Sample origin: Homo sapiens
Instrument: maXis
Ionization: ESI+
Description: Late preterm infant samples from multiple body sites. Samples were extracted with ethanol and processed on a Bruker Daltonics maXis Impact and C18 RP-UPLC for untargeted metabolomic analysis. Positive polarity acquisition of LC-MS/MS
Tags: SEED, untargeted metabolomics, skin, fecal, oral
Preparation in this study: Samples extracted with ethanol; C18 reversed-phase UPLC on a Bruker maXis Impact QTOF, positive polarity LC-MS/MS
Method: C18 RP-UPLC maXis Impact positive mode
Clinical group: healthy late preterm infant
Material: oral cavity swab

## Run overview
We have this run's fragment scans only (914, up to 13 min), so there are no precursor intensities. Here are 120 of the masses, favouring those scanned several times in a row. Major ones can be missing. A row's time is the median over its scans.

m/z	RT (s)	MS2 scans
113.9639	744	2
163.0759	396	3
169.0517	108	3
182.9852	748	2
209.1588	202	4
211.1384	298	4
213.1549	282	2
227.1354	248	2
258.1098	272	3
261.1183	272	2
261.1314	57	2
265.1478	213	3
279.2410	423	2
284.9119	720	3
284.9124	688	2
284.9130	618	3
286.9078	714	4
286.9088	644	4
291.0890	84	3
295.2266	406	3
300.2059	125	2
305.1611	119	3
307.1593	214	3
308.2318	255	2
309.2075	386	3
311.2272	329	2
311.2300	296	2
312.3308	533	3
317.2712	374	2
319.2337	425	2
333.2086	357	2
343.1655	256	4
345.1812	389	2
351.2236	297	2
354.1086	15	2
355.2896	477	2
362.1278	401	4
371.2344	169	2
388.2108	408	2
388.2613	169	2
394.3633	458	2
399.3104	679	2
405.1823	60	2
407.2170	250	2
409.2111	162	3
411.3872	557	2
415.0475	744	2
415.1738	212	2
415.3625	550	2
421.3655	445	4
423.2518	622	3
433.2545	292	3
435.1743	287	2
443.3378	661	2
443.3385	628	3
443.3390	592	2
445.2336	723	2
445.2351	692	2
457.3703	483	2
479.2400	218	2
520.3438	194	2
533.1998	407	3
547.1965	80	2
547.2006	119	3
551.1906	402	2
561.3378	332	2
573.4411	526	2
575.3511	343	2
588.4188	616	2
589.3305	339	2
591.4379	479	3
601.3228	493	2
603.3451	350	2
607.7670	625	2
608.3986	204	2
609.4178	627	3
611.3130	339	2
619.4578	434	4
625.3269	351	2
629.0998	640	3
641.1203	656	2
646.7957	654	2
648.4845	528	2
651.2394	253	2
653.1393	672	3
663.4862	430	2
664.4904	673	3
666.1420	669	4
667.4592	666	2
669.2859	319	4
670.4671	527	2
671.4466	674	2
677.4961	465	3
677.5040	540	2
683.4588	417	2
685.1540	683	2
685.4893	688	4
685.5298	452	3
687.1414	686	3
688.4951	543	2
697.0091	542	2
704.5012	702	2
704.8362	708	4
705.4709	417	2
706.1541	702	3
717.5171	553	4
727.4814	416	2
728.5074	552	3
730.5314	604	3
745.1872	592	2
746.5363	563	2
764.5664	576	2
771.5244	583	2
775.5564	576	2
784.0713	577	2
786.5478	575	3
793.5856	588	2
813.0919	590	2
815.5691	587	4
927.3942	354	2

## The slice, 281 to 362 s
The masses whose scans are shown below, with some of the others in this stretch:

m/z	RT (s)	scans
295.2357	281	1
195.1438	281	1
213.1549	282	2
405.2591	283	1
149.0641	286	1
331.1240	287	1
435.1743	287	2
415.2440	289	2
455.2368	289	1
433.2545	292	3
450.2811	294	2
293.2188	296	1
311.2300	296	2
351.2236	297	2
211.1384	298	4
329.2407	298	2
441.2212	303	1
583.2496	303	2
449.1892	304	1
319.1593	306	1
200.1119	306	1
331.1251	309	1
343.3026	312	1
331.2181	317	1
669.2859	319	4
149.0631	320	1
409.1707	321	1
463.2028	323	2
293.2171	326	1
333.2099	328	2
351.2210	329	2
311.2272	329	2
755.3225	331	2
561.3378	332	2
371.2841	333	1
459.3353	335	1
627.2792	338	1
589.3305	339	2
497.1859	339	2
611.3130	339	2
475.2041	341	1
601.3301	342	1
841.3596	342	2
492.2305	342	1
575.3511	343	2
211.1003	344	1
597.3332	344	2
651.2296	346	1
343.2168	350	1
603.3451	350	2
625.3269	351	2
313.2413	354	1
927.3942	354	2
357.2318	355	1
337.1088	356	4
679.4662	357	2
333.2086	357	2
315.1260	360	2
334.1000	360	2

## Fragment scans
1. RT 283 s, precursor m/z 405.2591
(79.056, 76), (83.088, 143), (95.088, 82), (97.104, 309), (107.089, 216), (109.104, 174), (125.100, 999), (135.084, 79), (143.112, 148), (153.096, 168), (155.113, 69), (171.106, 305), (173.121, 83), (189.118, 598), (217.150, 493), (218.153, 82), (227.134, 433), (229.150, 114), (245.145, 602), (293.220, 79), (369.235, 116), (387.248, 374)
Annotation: Neutral losses: H2O to 387.248. Small ions: 79.056 C6H7+.

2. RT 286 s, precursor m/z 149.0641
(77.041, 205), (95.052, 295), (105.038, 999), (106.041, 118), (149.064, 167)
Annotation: Formula candidates: C6H13O2S+, score 0.28.

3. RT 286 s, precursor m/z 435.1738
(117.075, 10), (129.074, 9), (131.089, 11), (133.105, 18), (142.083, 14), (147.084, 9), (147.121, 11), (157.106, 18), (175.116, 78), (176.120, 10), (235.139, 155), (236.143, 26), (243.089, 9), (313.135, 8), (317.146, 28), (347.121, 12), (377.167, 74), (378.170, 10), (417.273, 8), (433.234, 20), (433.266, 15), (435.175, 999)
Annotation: Formula candidates: C25H27N2O3S+, score 0.11.

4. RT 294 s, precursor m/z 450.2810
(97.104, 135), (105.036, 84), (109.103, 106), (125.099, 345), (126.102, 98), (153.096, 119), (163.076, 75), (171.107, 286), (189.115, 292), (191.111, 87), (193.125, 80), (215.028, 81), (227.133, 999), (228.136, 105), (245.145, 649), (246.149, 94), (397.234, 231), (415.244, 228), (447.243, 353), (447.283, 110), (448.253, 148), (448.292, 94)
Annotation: Neutral losses: H2O + NH3 to 415.244. Small ions: 109.103 C8H13+.

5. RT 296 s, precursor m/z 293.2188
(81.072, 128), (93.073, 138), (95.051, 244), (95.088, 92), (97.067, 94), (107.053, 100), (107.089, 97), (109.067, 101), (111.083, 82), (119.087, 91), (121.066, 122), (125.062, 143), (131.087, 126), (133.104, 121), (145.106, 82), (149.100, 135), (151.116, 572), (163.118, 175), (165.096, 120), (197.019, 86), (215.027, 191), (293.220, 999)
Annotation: Small ions: 81.072 C6H9+.

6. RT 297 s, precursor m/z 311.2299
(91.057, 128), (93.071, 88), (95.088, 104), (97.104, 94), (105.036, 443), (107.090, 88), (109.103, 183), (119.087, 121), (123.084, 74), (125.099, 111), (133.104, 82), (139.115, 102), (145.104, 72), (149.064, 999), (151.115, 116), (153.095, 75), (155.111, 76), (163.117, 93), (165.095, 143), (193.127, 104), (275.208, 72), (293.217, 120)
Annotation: Neutral losses: H2O to 293.217. Small ions: 93.071 C7H9+.

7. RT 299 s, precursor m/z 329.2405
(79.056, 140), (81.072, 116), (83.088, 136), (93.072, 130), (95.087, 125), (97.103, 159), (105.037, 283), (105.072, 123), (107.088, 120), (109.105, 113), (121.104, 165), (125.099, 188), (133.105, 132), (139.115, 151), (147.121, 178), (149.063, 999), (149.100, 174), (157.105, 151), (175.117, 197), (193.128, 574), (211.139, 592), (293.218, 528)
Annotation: Neutral losses: 2 H2O to 293.218. Small ions: 97.103 C7H13+, 95.087 C7H11+, 79.056 C6H7+.

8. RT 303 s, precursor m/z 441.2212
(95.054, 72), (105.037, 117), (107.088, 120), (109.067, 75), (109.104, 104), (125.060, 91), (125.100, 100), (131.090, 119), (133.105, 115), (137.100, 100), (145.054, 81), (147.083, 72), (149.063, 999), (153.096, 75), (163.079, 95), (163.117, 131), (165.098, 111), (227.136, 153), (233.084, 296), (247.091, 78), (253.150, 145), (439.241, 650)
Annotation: Small ions: 109.067 C7H9O+.

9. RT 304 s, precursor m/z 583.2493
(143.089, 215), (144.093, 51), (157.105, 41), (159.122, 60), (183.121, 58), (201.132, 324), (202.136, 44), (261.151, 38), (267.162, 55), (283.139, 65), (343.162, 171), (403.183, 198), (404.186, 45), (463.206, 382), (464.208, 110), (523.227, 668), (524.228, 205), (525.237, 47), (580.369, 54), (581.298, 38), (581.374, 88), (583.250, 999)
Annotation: Best ion formula, uncertain: C33H35N4O6+. This scan alone may not settle the call.
Peaks:
  261.151 C16H21O3+
  283.139 C12H19N4O4+
  463.206 C30H27N2O3+
  523.227 C32H31N2O5+
  525.237 C32H33N2O5+
  583.250 precursor

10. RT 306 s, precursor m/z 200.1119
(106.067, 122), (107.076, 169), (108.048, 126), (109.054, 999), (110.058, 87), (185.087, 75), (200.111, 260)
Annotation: Formula candidates: C10H18NOS+, score 0.43.

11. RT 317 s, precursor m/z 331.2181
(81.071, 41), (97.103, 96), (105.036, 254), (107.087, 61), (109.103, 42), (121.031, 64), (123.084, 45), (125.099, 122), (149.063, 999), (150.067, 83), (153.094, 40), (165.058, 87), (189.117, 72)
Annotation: Small ions: 107.087 C8H11+, 97.103 C7H13+.

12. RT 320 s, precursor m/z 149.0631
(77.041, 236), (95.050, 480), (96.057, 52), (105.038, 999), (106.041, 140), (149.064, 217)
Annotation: Formula candidates: C6H13O2S+, score 0.72. Assuming C6H13O2S+: assigned product ions: 105.038 C4H9OS+, 95.050 C6H7O+, 77.041 C3H9S+.

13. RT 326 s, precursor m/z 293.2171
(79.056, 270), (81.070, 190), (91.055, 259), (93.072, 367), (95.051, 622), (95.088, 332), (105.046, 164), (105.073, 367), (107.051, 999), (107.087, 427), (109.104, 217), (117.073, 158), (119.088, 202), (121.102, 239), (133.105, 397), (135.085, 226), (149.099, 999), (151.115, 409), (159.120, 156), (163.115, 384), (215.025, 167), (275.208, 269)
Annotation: Neutral losses: H2O to 275.208. Small ions: 79.056 C6H7+.

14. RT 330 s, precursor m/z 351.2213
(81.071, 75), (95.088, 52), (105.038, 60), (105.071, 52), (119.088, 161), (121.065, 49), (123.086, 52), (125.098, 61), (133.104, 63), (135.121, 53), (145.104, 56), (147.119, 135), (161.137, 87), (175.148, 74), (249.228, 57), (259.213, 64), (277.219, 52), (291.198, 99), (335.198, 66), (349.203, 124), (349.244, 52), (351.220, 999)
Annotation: Ion formula C20H31O5+; adduct and structure open. This scan alone may not settle the call.

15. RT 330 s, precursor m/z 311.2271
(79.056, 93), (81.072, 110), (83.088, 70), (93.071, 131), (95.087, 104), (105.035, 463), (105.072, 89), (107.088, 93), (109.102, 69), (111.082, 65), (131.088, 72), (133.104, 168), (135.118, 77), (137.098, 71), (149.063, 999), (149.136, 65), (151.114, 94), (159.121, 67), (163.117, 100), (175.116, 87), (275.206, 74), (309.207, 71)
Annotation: Small ions: 135.118 C10H15+, 107.088 C8H11+, 95.087 C7H11+, 93.071 C7H9+, 81.072 C6H9+, 79.056 C6H7+.

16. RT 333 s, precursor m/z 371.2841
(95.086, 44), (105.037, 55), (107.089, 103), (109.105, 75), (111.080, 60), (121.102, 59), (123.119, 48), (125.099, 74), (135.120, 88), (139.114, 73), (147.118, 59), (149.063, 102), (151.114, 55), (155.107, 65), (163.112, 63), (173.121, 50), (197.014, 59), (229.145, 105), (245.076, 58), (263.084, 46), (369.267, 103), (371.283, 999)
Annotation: Best ion formula, uncertain: C21H39O5+. This scan alone may not settle the call.

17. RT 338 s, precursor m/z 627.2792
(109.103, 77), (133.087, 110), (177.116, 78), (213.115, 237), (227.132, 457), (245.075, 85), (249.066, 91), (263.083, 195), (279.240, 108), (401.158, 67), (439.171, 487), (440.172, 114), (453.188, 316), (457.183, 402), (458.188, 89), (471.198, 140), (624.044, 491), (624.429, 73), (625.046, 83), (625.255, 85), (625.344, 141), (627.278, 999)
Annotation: Best ion formula, uncertain: C29H48KO12+. Another ion of the same compound would help confirm this.

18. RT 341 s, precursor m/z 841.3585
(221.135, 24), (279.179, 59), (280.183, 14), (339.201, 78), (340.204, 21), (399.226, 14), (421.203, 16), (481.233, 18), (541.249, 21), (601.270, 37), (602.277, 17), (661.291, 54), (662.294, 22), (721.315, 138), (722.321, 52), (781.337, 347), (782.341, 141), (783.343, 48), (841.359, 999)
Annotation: Neutral losses: C2H4O2 to 781.337, C6H12O6 to 661.291.

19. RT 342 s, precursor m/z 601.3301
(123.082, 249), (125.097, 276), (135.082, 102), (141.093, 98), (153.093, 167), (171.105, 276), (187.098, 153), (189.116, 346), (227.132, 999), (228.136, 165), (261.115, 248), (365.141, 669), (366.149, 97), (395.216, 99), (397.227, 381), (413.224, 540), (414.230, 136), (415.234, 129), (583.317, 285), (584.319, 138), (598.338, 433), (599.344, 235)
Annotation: Best ion formula, uncertain: C30H49O12+. This scan alone may not settle the call.

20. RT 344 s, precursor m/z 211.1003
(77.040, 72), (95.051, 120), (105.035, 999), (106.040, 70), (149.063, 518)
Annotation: Formula candidates: C8H19O4S+, score 0.38.

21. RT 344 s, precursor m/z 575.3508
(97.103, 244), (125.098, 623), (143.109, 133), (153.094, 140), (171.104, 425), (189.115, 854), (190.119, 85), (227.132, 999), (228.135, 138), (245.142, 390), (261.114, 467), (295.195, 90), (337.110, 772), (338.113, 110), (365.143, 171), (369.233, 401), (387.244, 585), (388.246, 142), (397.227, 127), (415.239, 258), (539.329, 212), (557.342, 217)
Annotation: Neutral losses: H2O to 557.342, 2 H2O to 539.329. Small ions: 125.098 C8H13O+, 97.103 C7H13+. Formula candidates: C35H47N2O5+, score 0.42.

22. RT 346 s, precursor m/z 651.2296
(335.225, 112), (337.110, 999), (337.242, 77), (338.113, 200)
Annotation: Formula candidates: C35H41O8P2+, score 0.11.

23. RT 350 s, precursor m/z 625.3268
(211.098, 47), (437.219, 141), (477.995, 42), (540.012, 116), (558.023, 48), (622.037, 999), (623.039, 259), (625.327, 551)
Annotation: Best ion formula, uncertain: C30H50NaO12+. This scan alone may not settle the call. Some main peaks are unassigned, so the spectrum may be mixed.

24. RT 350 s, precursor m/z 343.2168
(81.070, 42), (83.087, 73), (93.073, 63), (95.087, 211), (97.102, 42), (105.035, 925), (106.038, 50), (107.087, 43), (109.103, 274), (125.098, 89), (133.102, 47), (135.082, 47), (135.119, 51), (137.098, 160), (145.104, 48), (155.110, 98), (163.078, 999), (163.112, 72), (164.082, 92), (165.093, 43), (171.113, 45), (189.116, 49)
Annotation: Small ions: 125.098 C8H13O+, 109.103 C8H13+, 95.087 C7H11+, 83.087 C6H11+.

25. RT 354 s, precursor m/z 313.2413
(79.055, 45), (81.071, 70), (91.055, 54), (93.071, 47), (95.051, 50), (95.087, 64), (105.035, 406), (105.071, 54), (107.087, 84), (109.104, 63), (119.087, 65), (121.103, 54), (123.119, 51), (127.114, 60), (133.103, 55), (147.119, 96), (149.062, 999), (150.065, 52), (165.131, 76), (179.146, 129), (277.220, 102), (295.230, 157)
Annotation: Ion formula C18H33O4+; adduct and structure open. This scan alone may not settle the call. Some main peaks are unassigned, so the spectrum may be mixed.

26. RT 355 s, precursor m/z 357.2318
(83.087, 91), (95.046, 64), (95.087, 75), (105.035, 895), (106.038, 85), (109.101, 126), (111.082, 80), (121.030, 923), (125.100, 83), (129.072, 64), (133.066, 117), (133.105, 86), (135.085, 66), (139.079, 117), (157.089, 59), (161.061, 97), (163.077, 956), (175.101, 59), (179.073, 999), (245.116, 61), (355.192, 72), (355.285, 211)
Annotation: Small ions: 111.082 C7H11O+, 95.087 C7H11+, 83.087 C6H11+.

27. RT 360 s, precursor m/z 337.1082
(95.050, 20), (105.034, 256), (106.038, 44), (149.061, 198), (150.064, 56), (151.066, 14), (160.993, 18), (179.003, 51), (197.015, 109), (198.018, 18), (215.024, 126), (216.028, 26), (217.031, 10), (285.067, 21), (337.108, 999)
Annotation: [M+Na]+ of C18H18O5, probably Diethylene glycol dibenzoate, O=C(OCCOCCOC(=O)c1ccccc1)c1ccccc1.
Chance of each structure for C18H18O5 [M+Na]+:
  0.88 Diethylene glycol dibenzoate, O=C(OCCOCCOC(=O)c1ccccc1)c1ccccc1
  0.12 other
Peaks:
  95.050 C6H7O+
  105.034 C7H5O+ benzoyl
  149.061 C9H9O2+ (piece *CCOC(=O)c1ccccc1)
  337.108 precursor

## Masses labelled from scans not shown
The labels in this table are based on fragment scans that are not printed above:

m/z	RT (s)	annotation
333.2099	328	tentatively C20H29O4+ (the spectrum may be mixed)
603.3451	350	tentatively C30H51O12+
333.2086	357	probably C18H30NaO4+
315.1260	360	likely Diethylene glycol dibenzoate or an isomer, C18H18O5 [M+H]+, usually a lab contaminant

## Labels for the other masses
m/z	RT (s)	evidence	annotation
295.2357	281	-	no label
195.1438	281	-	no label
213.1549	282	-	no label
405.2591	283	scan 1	no label
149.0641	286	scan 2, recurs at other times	no label (perhaps background, or a peak's tail)
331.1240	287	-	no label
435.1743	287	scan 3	no label
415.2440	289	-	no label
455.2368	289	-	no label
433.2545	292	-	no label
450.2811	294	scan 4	no label
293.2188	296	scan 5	no label
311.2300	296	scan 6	no label
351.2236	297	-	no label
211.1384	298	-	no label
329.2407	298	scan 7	no label
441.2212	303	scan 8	no label
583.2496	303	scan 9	tentatively C33H35N4O6+
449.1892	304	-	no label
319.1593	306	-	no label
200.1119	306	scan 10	no label
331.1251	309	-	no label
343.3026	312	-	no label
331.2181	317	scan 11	no label
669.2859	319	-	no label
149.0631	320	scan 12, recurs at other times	no label (perhaps background, or a peak's tail)
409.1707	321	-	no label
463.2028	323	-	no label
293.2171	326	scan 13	no label
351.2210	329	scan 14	probably C20H31O5+
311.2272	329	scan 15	no label
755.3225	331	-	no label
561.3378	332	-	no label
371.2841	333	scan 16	tentatively C21H39O5+
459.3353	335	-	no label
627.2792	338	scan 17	tentatively C29H48KO12+
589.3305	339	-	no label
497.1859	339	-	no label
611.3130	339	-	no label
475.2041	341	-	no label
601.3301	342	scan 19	tentatively C30H49O12+
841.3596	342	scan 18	no label
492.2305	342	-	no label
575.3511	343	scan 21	no label
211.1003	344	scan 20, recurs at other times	no label (perhaps background, or a peak's tail)
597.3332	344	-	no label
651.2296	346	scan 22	no label
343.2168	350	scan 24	no label
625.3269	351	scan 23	tentatively C30H50NaO12+ (the spectrum may be mixed)
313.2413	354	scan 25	probably C18H33O4+ (the spectrum may be mixed)
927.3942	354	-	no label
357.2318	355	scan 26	no label
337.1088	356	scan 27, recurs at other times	likely Diethylene glycol dibenzoate, C18H18O5 [M+Na]+, usually a lab contaminant (perhaps background, or a peak's tail)
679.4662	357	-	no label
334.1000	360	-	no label